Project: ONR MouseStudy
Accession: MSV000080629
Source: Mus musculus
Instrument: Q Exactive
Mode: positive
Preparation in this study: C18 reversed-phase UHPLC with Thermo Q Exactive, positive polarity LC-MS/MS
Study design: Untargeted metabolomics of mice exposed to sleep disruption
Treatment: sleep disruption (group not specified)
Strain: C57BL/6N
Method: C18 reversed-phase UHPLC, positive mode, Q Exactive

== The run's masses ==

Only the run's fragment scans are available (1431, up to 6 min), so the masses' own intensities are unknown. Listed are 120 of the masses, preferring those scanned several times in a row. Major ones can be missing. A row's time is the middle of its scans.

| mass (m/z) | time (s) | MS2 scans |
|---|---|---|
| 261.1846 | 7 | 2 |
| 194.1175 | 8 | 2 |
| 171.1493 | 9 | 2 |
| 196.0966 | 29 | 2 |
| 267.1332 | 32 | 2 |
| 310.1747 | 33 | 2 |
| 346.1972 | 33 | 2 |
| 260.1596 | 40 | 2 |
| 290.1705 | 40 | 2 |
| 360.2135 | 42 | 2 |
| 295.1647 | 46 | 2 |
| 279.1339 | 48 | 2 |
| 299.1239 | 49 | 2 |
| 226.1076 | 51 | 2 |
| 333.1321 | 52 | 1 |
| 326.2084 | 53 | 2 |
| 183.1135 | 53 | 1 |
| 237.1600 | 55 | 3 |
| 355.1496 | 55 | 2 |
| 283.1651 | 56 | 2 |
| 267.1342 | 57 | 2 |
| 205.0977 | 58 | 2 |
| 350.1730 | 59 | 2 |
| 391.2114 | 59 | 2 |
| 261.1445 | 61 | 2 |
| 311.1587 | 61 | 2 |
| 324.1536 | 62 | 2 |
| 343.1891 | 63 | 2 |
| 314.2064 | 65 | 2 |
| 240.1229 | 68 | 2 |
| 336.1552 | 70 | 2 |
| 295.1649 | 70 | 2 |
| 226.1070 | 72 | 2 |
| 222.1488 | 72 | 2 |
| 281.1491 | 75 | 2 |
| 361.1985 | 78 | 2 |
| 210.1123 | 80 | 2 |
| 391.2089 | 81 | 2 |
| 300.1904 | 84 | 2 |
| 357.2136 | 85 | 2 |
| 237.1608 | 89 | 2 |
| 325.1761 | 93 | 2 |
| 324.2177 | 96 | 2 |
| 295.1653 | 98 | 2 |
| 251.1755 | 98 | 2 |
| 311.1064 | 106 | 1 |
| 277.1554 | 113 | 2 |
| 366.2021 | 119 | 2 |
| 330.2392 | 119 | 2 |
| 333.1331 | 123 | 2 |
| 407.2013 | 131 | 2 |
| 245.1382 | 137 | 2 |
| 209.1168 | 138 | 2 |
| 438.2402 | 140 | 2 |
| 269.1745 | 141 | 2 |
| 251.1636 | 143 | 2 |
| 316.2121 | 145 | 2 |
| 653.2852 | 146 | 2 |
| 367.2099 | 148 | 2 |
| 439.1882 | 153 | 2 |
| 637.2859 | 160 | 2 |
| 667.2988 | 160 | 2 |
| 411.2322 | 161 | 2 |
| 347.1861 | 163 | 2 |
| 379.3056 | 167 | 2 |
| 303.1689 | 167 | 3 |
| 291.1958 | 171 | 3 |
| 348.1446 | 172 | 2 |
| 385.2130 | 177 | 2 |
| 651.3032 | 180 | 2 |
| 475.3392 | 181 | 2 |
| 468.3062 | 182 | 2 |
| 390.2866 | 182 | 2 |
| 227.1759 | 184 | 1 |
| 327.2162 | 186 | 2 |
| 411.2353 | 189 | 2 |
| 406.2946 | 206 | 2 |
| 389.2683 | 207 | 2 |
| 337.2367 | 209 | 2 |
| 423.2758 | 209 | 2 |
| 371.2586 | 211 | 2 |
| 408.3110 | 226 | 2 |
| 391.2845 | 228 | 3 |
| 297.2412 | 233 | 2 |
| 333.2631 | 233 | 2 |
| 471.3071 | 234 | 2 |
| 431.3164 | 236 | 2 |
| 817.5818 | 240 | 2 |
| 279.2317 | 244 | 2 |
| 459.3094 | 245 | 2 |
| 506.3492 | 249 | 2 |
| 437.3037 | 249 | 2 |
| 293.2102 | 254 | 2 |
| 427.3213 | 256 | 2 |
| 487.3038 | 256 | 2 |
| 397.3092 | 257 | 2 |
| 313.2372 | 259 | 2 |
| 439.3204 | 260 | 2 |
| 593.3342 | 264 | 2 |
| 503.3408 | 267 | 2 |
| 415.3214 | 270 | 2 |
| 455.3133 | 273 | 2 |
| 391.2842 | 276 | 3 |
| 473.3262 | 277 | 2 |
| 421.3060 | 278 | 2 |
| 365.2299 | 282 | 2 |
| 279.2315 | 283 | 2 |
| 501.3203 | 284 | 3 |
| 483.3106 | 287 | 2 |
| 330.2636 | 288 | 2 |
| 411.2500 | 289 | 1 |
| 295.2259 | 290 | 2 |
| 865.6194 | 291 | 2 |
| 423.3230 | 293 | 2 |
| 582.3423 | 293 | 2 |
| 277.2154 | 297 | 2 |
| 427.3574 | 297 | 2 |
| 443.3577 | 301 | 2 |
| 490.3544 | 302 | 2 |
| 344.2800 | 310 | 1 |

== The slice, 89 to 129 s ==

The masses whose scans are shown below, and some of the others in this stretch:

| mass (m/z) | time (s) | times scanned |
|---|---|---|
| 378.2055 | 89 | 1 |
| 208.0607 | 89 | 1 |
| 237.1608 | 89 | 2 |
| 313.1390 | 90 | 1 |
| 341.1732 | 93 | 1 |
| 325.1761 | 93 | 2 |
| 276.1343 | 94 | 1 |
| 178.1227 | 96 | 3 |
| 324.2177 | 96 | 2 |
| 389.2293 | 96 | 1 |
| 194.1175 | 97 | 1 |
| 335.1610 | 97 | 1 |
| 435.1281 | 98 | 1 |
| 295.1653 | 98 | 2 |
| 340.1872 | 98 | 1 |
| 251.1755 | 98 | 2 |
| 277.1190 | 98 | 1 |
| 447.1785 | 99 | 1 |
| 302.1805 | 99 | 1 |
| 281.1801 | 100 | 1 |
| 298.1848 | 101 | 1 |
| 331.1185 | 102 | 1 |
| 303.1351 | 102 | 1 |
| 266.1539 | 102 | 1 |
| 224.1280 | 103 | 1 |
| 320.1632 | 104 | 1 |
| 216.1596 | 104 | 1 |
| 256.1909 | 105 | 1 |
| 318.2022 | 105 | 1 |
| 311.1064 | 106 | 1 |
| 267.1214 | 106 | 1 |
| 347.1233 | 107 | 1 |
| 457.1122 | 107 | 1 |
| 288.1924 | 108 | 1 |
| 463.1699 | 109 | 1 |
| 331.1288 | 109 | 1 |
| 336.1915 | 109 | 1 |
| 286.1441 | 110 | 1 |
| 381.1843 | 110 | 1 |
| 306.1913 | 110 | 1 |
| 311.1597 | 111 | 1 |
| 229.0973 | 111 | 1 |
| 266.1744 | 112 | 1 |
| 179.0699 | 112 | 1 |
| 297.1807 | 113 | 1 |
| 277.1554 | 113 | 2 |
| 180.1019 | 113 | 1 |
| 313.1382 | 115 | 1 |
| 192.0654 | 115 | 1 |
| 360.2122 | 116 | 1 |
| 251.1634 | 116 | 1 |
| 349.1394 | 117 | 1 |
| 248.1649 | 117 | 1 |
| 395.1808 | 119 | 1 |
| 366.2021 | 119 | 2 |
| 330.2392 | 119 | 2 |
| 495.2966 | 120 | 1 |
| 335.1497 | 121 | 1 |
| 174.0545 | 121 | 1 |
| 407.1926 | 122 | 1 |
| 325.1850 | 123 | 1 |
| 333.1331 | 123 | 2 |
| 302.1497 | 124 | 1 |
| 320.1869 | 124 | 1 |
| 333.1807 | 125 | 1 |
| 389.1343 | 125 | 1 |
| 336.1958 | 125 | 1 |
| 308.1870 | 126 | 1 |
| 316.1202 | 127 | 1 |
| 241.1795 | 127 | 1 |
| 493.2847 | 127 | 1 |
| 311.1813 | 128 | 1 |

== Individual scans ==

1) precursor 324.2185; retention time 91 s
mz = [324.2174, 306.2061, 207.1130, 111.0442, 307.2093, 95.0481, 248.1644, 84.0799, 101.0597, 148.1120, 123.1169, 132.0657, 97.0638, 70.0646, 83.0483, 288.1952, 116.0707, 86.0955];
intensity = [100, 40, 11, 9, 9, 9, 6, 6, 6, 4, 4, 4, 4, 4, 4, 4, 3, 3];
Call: C18H30NO4+; most likely C18H29NO4 as [M+H]+. No structure assigned.
Assigned peaks: 324.2174 precursor | 306.2061 C18H28NO3+ (loss of H2O) | 288.1952 C18H26NO2+ (loss of 2 H2O) | 248.1644 C15H22NO2+ (loss of C3H8O2) | 148.1120 C10H14N+ | 132.0657 C5H10NO3+ | 123.1169 C9H15+ | 116.0707 C5H10NO2+ | 111.0442 C6H7O2+ | 101.0597 C5H9O2+ | 97.0638 C6H9O+ | 95.0481 C6H7O+ | 86.0955 C5H12N+ | 84.0799 C5H10N+ | 83.0483 C5H7O+ | 70.0646 C4H8N+

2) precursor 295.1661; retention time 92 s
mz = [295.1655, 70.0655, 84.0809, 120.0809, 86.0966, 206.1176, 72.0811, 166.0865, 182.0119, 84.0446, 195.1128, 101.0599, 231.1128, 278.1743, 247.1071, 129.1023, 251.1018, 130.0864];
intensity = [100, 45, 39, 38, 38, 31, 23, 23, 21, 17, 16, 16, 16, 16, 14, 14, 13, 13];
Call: C15H23N2O4+; most likely C15H22N2O4 as [M+H]+. No structure assigned. A better scan would help confirm this.
Assigned peaks: 295.1655 precursor | 251.1018 C12H15N2O4+ (loss of C3H8) | 247.1071 C13H15N2O3+ | 231.1128 C13H15N2O2+ | 206.1176 C12H16NO2+ (loss of C3H7NO2) | 195.1128 C10H15N2O2+ | 166.0865 C9H12NO2+ | 130.0864 C6H12NO2+ | 129.1023 C6H13N2O+ | 120.0809 C8H10N+ | 101.0599 C5H9O2+ | 86.0966 C5H12N+ | 84.0809 C5H10N+ | 84.0446 C4H6NO+ | 72.0811 C4H10N+ | 70.0655 C4H8N+
Possible structures for C15H22N2O4 [M+H]+ (probability): 2-(6-aminohexanoylamino)-3-(4-hydroxyphenyl)propanoic acid, NCCCCCC(=O)NC(Cc1ccc(O)cc1)C(=O)O: 29% | H-Leu-Tyr-OH, CC(C)CC(N)C(=O)NC(Cc1ccc(O)cc1)C(=O)O: 18% | Ile-Tyr, CCC(C)C(N)C(=O)NC(Cc1ccc(O)cc1)C(=O)O: 9% | H-Tyr-Ile-OH, CCC(C)C(NC(=O)C(N)Cc1ccc(O)cc1)C(=O)O: 4% | something else: 40%

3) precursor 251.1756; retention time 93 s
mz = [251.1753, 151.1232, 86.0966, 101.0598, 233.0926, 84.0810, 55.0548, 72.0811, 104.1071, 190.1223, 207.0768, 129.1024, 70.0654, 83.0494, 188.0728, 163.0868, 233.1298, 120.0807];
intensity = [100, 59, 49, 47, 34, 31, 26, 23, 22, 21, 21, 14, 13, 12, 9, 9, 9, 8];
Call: Ion formula probably C14H23N2O2+.
Assigned peaks: 251.1753 precursor | 190.1223 C12H16NO+ (loss of C2H7NO) | 163.0868 C9H11N2O+ (loss of C5H12O) | 151.1232 C9H15N2+ | 129.1024 C6H13N2O+ | 120.0807 C8H10N+ | 104.1071 C5H14NO+ | 101.0598 C5H9O2+ | 86.0966 C5H12N+ | 84.0810 C5H10N+ | 83.0494 C5H7O+ | 72.0811 C4H10N+ | 70.0654 C4H8N+ | 55.0548 C4H7+

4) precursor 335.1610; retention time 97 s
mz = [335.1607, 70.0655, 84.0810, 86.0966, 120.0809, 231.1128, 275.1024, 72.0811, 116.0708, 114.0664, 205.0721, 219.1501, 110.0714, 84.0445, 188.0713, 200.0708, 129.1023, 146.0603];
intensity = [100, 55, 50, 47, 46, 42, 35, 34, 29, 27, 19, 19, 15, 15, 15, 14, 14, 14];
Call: Ion formula probably C17H23N2O5+.
Assigned peaks: 335.1607 precursor | 275.1024 C14H15N2O4+ (loss of C3H8O) | 231.1128 C13H15N2O2+ | 219.1501 C13H19N2O+ | 205.0721 C11H11NO3+• | 200.0708 C12H10NO2+ | 188.0713 C11H10NO2+ | 146.0603 C9H8NO+ | 129.1023 C6H13N2O+ | 120.0809 C8H10N+ | 116.0708 C5H10NO2+ | 86.0966 C5H12N+ | 84.0810 C5H10N+ | 84.0445 C4H6NO+ | 72.0811 C4H10N+ | 70.0655 C4H8N+

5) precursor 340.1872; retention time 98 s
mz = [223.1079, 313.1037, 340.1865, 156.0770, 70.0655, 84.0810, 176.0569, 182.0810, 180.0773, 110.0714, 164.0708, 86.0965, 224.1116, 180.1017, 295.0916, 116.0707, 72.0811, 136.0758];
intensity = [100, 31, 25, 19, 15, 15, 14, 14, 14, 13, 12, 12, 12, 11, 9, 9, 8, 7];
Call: The ion is C16H26N3O5+.
Assigned peaks: 340.1865 precursor | 223.1079 C11H15N2O3+ | 182.0810 C9H12NO3+ | 180.1017 C10H14NO2+ | 180.0773 C8H10N3O2+ | 176.0569 C9H8N2O2+• | 164.0708 C9H10NO2+ | 156.0770 C6H10N3O2+ | 136.0758 C8H10NO+ | 116.0707 C5H10NO2+ | 110.0714 C5H8N3+ | 86.0965 C5H12N+ | 84.0810 C5H10N+ | 72.0811 C4H10N+ | 70.0655 C4H8N+

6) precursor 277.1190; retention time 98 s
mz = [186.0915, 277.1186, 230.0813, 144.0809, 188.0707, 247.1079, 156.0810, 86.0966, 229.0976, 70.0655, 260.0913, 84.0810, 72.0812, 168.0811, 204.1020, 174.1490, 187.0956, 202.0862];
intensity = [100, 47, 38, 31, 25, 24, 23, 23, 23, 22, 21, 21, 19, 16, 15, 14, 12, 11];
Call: C14H17N2O4+; most likely C14H16N2O4 as [M+H]+. No structure assigned.
Assigned peaks: 277.1186 precursor | 260.0913 C14H14NO4+ (loss of NH3) | 247.1079 C13H15N2O3+ (loss of CH2O) | 230.0813 C13H12NO3+ (loss of CH5NO) | 229.0976 C13H13N2O2+ (loss of CH4O2) | 204.1020 C12H14NO2+ (loss of C2H3NO2) | 202.0862 C12H12NO2+ (loss of C2H5NO2) | 188.0707 C11H10NO2+ (loss of C3H7NO2) | 186.0915 C12H12NO+ (loss of C2H5NO3) | 168.0811 C12H10N+ | 156.0810 C11H10N+ | 144.0809 C10H10N+ | 86.0966 C5H12N+ | 84.0810 C5H10N+ | 72.0812 C4H10N+ | 70.0655 C4H8N+

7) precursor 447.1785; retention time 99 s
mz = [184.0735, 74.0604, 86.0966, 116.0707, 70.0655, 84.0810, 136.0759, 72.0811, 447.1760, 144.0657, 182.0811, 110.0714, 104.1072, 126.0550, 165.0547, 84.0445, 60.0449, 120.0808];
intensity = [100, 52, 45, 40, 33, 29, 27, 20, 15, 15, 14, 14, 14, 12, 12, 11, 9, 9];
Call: By mass alone: 144.0657 C6H10NO3+, 120.0808 C8H10N+, 116.0707 C5H10NO2+, 104.1072 C5H14NO+, 86.0966 C5H12N+, 84.0810 C5H10N+, 84.0445 C4H6NO+, 74.0604 C3H8NO+, 72.0811 C4H10N+, 70.0655 C4H8N+, 60.0449 C2H6NO+.

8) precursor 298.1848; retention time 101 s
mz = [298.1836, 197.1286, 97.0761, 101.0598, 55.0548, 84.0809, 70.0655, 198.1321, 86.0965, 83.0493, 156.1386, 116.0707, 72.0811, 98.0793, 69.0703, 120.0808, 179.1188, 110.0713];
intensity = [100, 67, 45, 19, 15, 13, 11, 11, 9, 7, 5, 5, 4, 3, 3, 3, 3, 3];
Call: By mass alone: 116.0707 C5H10NO2+, 97.0761 C5H9N2+, 86.0965 C5H12N+, 84.0809 C5H10N+, 72.0811 C4H10N+, 70.0655 C4H8N+, 69.0703 C5H9+, 55.0548 C4H7+.

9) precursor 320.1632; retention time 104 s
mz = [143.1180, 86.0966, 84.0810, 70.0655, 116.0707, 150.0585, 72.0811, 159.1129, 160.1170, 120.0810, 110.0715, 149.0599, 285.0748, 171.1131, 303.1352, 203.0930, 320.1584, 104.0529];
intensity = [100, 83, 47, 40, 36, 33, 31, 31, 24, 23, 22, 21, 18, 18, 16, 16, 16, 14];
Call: C13H26N3O4S+; most likely C13H25N3O4S as [M+H]+. No structure assigned.
Assigned peaks: 171.1131 C8H15N2O2+ | 159.1129 C7H15N2O2+ | 150.0585 C5H12NO2S+ | 149.0599 C9H9O2+ | 143.1180 C7H15N2O+ | 120.0810 C8H10N+ | 116.0707 C5H10NO2+ | 110.0715 C5H8N3+ | 104.0529 C4H10NS+ | 86.0966 C5H12N+ | 84.0810 C5H10N+ | 72.0811 C4H10N+ | 70.0655 C4H8N+

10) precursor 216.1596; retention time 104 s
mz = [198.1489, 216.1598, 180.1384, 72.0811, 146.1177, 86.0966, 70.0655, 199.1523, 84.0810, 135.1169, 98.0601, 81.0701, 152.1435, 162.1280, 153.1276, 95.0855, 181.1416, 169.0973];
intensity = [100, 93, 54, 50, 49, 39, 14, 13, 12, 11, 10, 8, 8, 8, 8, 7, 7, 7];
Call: The ion is C11H22NO3+.
Assigned peaks: 216.1598 precursor | 198.1489 C11H20NO2+ (loss of H2O) | 180.1384 C11H18NO+ (loss of 2 H2O) | 162.1280 C11H16N+ (loss of 3 H2O) | 153.1276 C10H17O+ (loss of CH5NO2) | 152.1435 C10H18N+ (loss of CH2O2 + H2O) | 146.1177 C7H16NO2+ (loss of C4H6O) | 135.1169 C10H15+ | 98.0601 C5H8NO+ | 95.0855 C7H11+ | 86.0966 C5H12N+ | 84.0810 C5H10N+ | 81.0701 C6H9+ | 72.0811 C4H10N+ | 70.0655 C4H8N+

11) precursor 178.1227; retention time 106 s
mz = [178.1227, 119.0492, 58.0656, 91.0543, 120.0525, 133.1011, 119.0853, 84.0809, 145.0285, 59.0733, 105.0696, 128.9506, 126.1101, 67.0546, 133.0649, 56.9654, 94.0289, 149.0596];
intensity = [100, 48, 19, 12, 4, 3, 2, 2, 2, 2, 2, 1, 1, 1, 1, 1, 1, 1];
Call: The ion is C11H16NO+.
Assigned peaks: 178.1227 precursor | 119.0853 C9H11+ (loss of C2H5NO) | 119.0492 C8H7O+ (loss of C3H9N) | 91.0543 C7H7+ (loss of C4H9NO) | 84.0809 C5H10N+ (loss of C6H6O) | 58.0656 C3H8N+
Possible structures for C11H16NO [M]+ (probability): (3-formylphenyl)methyl-trimethylazanium, C[N+](C)(C)Cc1cccc(C=O)c1: 34% | (2-formylphenyl)methyl-trimethylazanium, C[N+](C)(C)Cc1ccccc1C=O: 27% | trimethyl(phenacyl)azanium, C[N+](C)(C)CC(=O)c1ccccc1: 16% | (4-formylphenyl)methyl-trimethylazanium, C[N+](C)(C)Cc1ccc(C=O)cc1: 4% | something else: 19%

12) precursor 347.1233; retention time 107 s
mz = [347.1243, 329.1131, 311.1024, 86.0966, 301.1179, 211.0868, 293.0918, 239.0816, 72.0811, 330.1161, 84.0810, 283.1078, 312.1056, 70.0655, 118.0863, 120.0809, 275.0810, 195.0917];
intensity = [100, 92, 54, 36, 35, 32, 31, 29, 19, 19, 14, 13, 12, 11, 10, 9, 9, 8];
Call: Ion formula probably C17H19N2O6+.
Assigned peaks: 347.1243 precursor | 329.1131 C17H17N2O5+ (loss of H2O) | 311.1024 C17H15N2O4+ (loss of 2 H2O) | 301.1179 C16H17N2O4+ (loss of CH2O2) | 293.0918 C17H13N2O3+ (loss of 3 H2O) | 283.1078 C16H15N2O3+ (loss of CH2O2 + H2O) | 275.0810 C17H11N2O2+ | 239.0816 C14H11N2O2+ | 211.0868 C13H11N2O+ | 195.0917 C13H11N2+ | 120.0809 C8H10N+ | 118.0863 C5H12NO2+ | 86.0966 C5H12N+ | 84.0810 C5H10N+ | 72.0811 C4H10N+ | 70.0655 C4H8N+
Possible structures for C17H18N2O6 [M+H]+ (probability): O=C(O)c1cc2c([nH]c3ccccc32)c(C(O)CC(O)C(O)CO)n1 (in silico): 11% | something else: 89%

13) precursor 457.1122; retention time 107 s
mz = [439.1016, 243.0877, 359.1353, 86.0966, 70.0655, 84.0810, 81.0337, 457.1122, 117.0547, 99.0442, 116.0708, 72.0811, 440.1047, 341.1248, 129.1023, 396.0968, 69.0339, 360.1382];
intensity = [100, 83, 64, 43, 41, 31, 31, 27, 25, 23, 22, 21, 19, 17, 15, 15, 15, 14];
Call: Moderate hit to flavin mononucleotide, Cc1cc2nc3c(=O)[nH]c(=O)nc-3n(CC(O)C(O)C(O)COP(=O)(O)O)c2cc1C; C17H21N4O9P as [M+H]+. The formula is firmer than the structure.
Assigned peaks: 457.1122 precursor | 439.1016 C17H20N4O8P+ (loss of H2O) | 396.0968 C16H19N3O7P+ (loss of CH3NO2) | 359.1353 C17H19N4O5+ (loss of H3PO4) | 117.0547 C5H9O3+ | 116.0708 C5H10NO2+ | 99.0442 C5H7O2+ | 84.0810 C5H10N+ | 81.0337 C5H5O+ | 72.0811 C4H10N+ | 70.0655 C4H8N+ | 69.0339 C4H5O+

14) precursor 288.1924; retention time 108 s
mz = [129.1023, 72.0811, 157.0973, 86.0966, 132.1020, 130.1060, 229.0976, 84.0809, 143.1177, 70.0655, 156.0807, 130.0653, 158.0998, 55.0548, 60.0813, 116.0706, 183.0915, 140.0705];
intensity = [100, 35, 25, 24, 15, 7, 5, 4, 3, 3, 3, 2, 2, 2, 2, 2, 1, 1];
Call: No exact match. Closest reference: ValylIsoleucine, CCC(C)C(NC(=O)C(N)C(C)C)C(=O)O ([M+H]+ 231.1703), shifted by +57.0215 (+C2H3NO). (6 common, 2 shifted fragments) That gives C13H25N3O4 ([M+H]+). The formula is firmer than the structure.
Assigned peaks: 143.1177 C7H15N2O+ | 132.1020 C6H14NO2+ | 129.1023 C6H13N2O+ | 116.0706 C5H10NO2+ | 86.0966 C5H12N+ | 84.0809 C5H10N+ | 72.0811 C4H10N+ | 70.0655 C4H8N+ | 55.0548 C4H7+

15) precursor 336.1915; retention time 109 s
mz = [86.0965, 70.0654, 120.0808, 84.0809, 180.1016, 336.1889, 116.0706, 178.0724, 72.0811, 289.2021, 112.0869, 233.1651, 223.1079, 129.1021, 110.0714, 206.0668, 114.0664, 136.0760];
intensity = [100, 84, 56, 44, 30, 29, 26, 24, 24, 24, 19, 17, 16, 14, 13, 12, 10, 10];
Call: C17H26N3O4+; most likely C17H25N3O4 as [M+H]+. No structure assigned.
Assigned peaks: 336.1889 precursor | 233.1651 C14H21N2O+ | 223.1079 C11H15N2O3+ | 180.1016 C10H14NO2+ | 136.0760 C8H10NO+ | 129.1021 C6H13N2O+ | 120.0808 C8H10N+ | 116.0706 C5H10NO2+ | 114.0664 C4H8N3O+ | 112.0869 C5H10N3+ | 110.0714 C5H8N3+ | 86.0965 C5H12N+ | 84.0809 C5H10N+ | 72.0811 C4H10N+ | 70.0654 C4H8N+
Possible structures for C17H25N3O4 [M+H]+ (probability): Gly-Leu-Phe, CC(C)CC(NC(=O)CN)C(=O)NC(Cc1ccccc1)C(=O)O: 11% | Leu-Gly-Phe, CC(C)CC(N)C(=O)NCC(=O)NC(Cc1ccccc1)C(=O)O: 5% | something else: 84%

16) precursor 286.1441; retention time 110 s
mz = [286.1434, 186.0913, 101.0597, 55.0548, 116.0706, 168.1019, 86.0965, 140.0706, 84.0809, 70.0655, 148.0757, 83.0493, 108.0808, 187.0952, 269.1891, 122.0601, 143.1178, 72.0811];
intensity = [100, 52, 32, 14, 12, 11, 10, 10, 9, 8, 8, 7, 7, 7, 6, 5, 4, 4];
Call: The ion is C17H20NO3+.
Assigned peaks: 286.1434 precursor | 186.0913 C12H12NO+ | 168.1019 C9H14NO2+ | 148.0757 C9H10NO+ | 140.0706 C7H10NO2+ | 122.0601 C7H8NO+ | 116.0706 C5H10NO2+ | 108.0808 C7H10N+ | 101.0597 C5H9O2+ | 86.0965 C5H12N+ | 84.0809 C5H10N+ | 83.0493 C5H7O+ | 72.0811 C4H10N+ | 70.0655 C4H8N+ | 55.0548 C4H7+

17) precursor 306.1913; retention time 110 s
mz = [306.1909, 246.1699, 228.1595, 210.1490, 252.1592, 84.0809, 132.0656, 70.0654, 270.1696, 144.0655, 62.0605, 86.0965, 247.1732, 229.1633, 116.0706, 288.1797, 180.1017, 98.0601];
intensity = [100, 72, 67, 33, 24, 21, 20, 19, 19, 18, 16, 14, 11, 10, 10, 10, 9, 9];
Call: C14H28NO6+; most likely C14H27NO6 as [M+H]+. No structure assigned.
Assigned peaks: 306.1909 precursor | 288.1797 C14H26NO5+ (loss of H2O) | 270.1696 C14H24NO4+ (loss of 2 H2O) | 252.1592 C14H22NO3+ (loss of 3 H2O) | 246.1699 C12H24NO4+ (loss of C2H4O2) | 228.1595 C12H22NO3+ (loss of C2H6O3) | 210.1490 C12H20NO2+ | 144.0655 C6H10NO3+ | 132.0656 C5H10NO3+ | 116.0706 C5H10NO2+ | 98.0601 C5H8NO+ | 86.0965 C5H12N+ | 84.0809 C5H10N+ | 70.0654 C4H8N+ | 62.0605 C2H8NO+

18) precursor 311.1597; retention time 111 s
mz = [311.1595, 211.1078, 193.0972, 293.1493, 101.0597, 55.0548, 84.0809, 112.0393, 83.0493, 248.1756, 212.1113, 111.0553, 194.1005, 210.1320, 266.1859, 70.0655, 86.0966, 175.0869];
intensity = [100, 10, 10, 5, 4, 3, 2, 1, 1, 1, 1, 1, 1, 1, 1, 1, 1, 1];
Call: Ion formula probably C15H23N2O5+.
Assigned peaks: 311.1595 precursor | 293.1493 C15H21N2O4+ (loss of H2O) | 211.1078 C10H15N2O3+ | 193.0972 C10H13N2O2+ | 175.0869 C10H11N2O+ | 112.0393 C5H6NO2+ | 111.0553 C5H7N2O+ | 101.0597 C5H9O2+ | 86.0966 C5H12N+ | 84.0809 C5H10N+ | 83.0493 C5H7O+ | 70.0655 C4H8N+ | 55.0548 C4H7+
Possible structures for C15H22N2O5 [M+H]+ (probability): 5-[[3-(4-carboxybutoxy)-2-pyridinyl]amino]pentanoic acid, O=C(O)CCCCNc1ncccc1OCCCCC(=O)O: 31% | O=C(O)CCCCN(CCCCC(=O)O)c1ncccc1O (in silico): 3% | something else: 66%

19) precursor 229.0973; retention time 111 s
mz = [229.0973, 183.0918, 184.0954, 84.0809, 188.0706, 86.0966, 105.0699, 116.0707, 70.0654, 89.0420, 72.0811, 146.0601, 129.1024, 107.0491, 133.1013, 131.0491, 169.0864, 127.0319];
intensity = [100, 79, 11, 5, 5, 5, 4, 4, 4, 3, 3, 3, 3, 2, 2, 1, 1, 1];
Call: Ion formula probably C13H13N2O2+.
Assigned peaks: 229.0973 precursor | 188.0706 C11H10NO2+ (loss of C2H3N) | 183.0918 C12H11N2+ (loss of CH2O2) | 105.0699 C8H9+ | 70.0654 C4H8N+
Possible structures for C13H12N2O2 [M+H]+ (probability): CC1=NC(C(=O)O)Cc2c1[nH]c1ccccc21: 32% | something else: 68%

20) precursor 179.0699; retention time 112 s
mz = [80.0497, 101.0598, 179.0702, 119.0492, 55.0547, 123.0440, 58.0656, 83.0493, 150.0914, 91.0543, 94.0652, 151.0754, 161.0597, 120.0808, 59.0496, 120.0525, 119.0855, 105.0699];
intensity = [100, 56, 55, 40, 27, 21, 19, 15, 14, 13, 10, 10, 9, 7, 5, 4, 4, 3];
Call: C10H11O3+; most likely C10H10O3 as [M+H]+. No structure assigned.

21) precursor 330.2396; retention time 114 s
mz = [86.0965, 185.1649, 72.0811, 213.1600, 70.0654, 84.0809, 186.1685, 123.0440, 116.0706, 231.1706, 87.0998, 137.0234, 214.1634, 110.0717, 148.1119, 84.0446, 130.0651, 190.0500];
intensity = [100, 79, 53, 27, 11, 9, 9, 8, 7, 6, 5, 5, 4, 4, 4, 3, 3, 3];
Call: C16H32N3O4+; most likely C16H31N3O4 as [M+H]+. No structure assigned.
Assigned peaks: 231.1706 C11H23N2O3+ (loss of C5H9NO) | 213.1600 C11H21N2O2+ | 185.1649 C10H21N2O+ | 137.0234 C7H5O3+ | 123.0440 C7H7O2+ | 116.0706 C5H10NO2+ | 86.0965 C5H12N+ | 84.0809 C5H10N+ | 72.0811 C4H10N+ | 70.0654 C4H8N+
Possible structures for C16H31N3O4 [M+H]+ (probability): Leu-Val-Val, CC(C)CC(N)C(=O)NC(C(=O)NC(C(=O)O)C(C)C)C(C)C: 11% | Ile-Val-Val, CCC(C)C(N)C(=O)NC(C(=O)NC(C(=O)O)C(C)C)C(C)C: 5% | Val-Ile-Val, CCC(C)C(NC(=O)C(N)C(C)C)C(=O)NC(C(=O)O)C(C)C: 5% | Val-Leu-Val, CC(C)CC(NC(=O)C(N)C(C)C)C(=O)NC(C(=O)O)C(C)C: 3% | something else: 76%

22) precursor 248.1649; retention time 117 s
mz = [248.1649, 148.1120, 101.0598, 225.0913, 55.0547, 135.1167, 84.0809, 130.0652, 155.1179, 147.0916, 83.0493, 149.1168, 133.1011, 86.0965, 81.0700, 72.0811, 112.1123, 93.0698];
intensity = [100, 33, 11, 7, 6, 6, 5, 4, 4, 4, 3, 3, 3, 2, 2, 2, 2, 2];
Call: The ion is C15H22NO2+.
Assigned peaks: 248.1649 precursor | 148.1120 C10H14N+ | 135.1167 C10H15+ | 130.0652 C9H8N+ | 112.1123 C7H14N+ | 101.0598 C5H9O2+ | 93.0698 C7H9+ | 86.0965 C5H12N+ | 84.0809 C5H10N+ | 83.0493 C5H7O+ | 81.0700 C6H9+ | 72.0811 C4H10N+ | 55.0547 C4H7+

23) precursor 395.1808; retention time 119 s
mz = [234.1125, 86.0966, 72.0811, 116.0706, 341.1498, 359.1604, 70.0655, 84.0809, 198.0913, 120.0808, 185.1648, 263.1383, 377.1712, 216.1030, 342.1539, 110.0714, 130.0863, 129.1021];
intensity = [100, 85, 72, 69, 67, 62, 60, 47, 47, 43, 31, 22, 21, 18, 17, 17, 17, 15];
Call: C19H27N2O7+; most likely C19H26N2O7 as [M+H]+. No structure assigned. Class: Carboxylic acids and derivatives.
Assigned peaks: 377.1712 C19H25N2O6+ (loss of H2O) | 359.1604 C19H23N2O5+ (loss of 2 H2O) | 341.1498 C19H21N2O4+ (loss of 3 H2O) | 263.1383 C14H19N2O3+ | 234.1125 C13H16NO3+ | 216.1030 C13H14NO2+ | 198.0913 C13H12NO+ | 185.1648 C10H21N2O+ | 130.0863 C6H12NO2+ | 129.1021 C6H13N2O+ | 120.0808 C8H10N+ | 116.0706 C5H10NO2+ | 86.0966 C5H12N+ | 84.0809 C5H10N+ | 72.0811 C4H10N+ | 70.0655 C4H8N+

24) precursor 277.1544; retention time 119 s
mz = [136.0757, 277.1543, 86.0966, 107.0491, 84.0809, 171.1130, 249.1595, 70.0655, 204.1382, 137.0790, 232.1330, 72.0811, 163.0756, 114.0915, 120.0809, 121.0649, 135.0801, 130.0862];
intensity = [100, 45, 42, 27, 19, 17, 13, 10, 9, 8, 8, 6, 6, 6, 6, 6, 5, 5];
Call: C15H21N2O3+; most likely C15H20N2O3 as [M+H]+. No structure assigned.
Assigned peaks: 277.1543 precursor | 249.1595 C14H21N2O2+ (loss of CO) | 232.1330 C14H18NO2+ (loss of CH3NO) | 204.1382 C13H18NO+ (loss of C2H3NO2) | 171.1130 C8H15N2O2+ | 163.0756 C10H11O2+ | 136.0757 C8H10NO+ | 135.0801 C9H11O+ | 130.0862 C6H12NO2+ | 121.0649 C8H9O+ | 120.0809 C8H10N+ | 114.0915 C6H12NO+ | 107.0491 C7H7O+ | 86.0966 C5H12N+ | 84.0809 C5H10N+ | 72.0811 C4H10N+ | 70.0655 C4H8N+
Possible structures for C15H20N2O3 [M+H]+ (probability): Cyclo(Tyr-Leu), CC(C)CC1NC(=O)C(Cc2ccc(O)cc2)NC1=O: 11% | CCC(C)C1NC(=O)C(Cc2ccc(O)cc2)NC1=O: 4% | something else: 85%

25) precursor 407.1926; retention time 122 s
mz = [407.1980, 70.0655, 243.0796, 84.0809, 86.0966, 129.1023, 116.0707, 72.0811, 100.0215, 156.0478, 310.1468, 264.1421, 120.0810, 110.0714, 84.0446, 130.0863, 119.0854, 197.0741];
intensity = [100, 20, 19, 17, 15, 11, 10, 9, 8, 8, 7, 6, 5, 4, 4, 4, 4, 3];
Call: By mass alone: 120.0810 C8H10N+, 119.0854 C9H11+, 116.0707 C5H10NO2+, 86.0966 C5H12N+, 84.0809 C5H10N+, 84.0446 C4H6NO+, 72.0811 C4H10N+, 70.0655 C4H8N+.

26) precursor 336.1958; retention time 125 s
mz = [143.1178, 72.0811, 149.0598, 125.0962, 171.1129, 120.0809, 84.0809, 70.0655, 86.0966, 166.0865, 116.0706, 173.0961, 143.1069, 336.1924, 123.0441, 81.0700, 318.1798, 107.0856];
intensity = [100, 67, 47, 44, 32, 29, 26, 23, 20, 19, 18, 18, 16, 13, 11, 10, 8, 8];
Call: By mass alone: 120.0809 C8H10N+, 116.0706 C5H10NO2+, 107.0856 C8H11+, 86.0966 C5H12N+, 84.0809 C5H10N+, 81.0700 C6H9+, 72.0811 C4H10N+, 70.0655 C4H8N+.

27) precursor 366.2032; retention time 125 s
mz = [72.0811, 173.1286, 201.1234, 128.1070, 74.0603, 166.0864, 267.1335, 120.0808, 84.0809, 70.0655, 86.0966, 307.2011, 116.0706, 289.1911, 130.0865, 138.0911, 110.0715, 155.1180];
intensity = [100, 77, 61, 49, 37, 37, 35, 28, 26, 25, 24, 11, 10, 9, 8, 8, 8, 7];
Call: C18H28N3O5+; most likely C18H27N3O5 as [M+H]+. No structure assigned.
Assigned peaks: 307.2011 C17H27N2O3+ (loss of CHNO2) | 289.1911 C17H25N2O2+ (loss of CH3NO3) | 267.1335 C13H19N2O4+ (loss of C5H9NO) | 201.1234 C9H17N2O3+ | 173.1286 C8H17N2O2+ | 166.0864 C9H12NO2+ | 155.1180 C8H15N2O+ | 138.0911 C8H12NO+ | 130.0865 C6H12NO2+ | 128.1070 C7H14NO+ | 120.0808 C8H10N+ | 116.0706 C5H10NO2+ | 110.0715 C5H8N3+ | 86.0966 C5H12N+ | 84.0809 C5H10N+ | 74.0603 C3H8NO+ | 72.0811 C4H10N+ | 70.0655 C4H8N+
Possible structures for C18H27N3O5 [M+H]+ (probability): Val-Thr-Phe, CC(C)C(N)C(=O)NC(C(=O)NC(Cc1ccccc1)C(=O)O)C(C)O: 26% | Thr-Val-Phe, CC(C)C(NC(=O)C(N)C(C)O)C(=O)NC(Cc1ccccc1)C(=O)O: 8% | something else: 66%

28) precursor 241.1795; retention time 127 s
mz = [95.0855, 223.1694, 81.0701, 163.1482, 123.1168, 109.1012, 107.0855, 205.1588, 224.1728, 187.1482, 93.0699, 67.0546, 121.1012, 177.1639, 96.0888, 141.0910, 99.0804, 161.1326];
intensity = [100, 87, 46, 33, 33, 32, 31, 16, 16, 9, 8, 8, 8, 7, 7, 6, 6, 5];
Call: C14H25O3+; most likely C14H24O3 as [M+H]+. No structure assigned.
Assigned peaks: 223.1694 C14H23O2+ (loss of H2O) | 205.1588 C14H21O+ (loss of 2 H2O) | 187.1482 C14H19+ (loss of 3 H2O) | 177.1639 C13H21+ (loss of CH2O2 + H2O) | 163.1482 C12H19+ (loss of C2H6O3) | 161.1326 C12H17+ | 141.0910 C8H13O2+ | 123.1168 C9H15+ | 109.1012 C8H13+ | 107.0855 C8H11+ | 99.0804 C6H11O+ | 95.0855 C7H11+ | 93.0699 C7H9+ | 81.0701 C6H9+ | 67.0546 C5H7+

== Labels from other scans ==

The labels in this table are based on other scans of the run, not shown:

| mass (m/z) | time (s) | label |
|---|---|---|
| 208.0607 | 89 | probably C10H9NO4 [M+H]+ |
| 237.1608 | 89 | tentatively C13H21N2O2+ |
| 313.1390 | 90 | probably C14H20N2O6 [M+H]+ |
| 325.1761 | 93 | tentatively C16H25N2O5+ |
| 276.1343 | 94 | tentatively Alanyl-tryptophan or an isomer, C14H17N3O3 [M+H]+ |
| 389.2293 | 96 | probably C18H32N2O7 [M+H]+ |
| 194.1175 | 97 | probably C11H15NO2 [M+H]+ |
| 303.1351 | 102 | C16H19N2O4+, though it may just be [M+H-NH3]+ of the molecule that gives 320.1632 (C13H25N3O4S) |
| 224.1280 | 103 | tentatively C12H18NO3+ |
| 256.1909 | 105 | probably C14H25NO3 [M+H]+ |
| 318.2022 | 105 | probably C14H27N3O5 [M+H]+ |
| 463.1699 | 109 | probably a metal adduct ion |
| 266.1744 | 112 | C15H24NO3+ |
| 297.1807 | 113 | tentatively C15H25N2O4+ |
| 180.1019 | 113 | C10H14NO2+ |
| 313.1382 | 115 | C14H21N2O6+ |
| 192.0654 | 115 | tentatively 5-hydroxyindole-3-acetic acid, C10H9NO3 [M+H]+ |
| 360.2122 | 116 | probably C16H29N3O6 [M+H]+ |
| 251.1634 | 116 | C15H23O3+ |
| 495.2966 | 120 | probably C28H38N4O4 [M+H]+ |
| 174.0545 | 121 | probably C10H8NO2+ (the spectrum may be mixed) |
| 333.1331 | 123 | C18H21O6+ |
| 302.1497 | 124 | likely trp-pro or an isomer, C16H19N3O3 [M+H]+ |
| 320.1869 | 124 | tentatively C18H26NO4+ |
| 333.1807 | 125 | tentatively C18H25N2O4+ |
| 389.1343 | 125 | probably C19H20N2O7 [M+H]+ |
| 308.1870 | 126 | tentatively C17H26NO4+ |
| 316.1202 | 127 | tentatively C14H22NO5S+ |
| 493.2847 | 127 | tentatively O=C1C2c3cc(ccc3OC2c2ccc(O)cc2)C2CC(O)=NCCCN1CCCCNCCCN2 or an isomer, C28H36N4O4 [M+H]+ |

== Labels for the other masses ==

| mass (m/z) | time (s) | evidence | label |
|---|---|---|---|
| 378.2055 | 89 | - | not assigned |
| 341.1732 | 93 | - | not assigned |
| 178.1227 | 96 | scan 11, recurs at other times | C11H16NO+ (perhaps background, or a peak's tail) |
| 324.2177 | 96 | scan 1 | probably C18H29NO4 [M+H]+ |
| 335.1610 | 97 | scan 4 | tentatively C17H23N2O5+ |
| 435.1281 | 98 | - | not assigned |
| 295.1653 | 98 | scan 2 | probably C15H22N2O4 [M+H]+ |
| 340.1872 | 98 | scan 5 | C16H26N3O5+ |
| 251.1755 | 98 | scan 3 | tentatively C14H23N2O2+ |
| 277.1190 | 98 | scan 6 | probably C14H16N2O4 [M+H]+ |
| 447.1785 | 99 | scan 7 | not assigned |
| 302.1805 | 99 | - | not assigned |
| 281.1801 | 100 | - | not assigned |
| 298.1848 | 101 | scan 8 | not assigned |
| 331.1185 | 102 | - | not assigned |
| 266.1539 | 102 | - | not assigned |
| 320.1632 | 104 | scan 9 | probably C13H25N3O4S [M+H]+ |
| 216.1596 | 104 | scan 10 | C11H22NO3+ |
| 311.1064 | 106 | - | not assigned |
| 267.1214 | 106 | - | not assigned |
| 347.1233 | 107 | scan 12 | tentatively C17H19N2O6+ |
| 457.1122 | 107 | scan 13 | tentatively flavin mononucleotide or an isomer, C17H21N4O9P [M+H]+ |
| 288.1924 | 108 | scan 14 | probably C13H25N3O4 [M+H]+ |
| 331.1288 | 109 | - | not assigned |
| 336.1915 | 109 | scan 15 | probably C17H25N3O4 [M+H]+ |
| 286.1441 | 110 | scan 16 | C17H20NO3+ |
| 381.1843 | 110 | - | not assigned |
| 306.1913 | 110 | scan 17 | probably C14H27NO6 [M+H]+ |
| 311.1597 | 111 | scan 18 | tentatively C15H23N2O5+ |
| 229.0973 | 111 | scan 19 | tentatively C13H13N2O2+ |
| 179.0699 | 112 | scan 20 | probably C10H10O3 [M+H]+ |
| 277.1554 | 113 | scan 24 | probably C15H20N2O3 [M+H]+ |
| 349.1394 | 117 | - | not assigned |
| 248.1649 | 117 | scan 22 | C15H22NO2+ |
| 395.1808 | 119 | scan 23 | probably C19H26N2O7 [M+H]+ |
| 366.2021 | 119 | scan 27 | probably C18H27N3O5 [M+H]+ |
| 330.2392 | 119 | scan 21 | probably C16H31N3O4 [M+H]+ |
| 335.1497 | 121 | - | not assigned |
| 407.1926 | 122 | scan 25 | not assigned |
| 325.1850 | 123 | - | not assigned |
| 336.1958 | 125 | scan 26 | not assigned |
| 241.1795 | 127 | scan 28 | probably C14H24O3 [M+H]+ |
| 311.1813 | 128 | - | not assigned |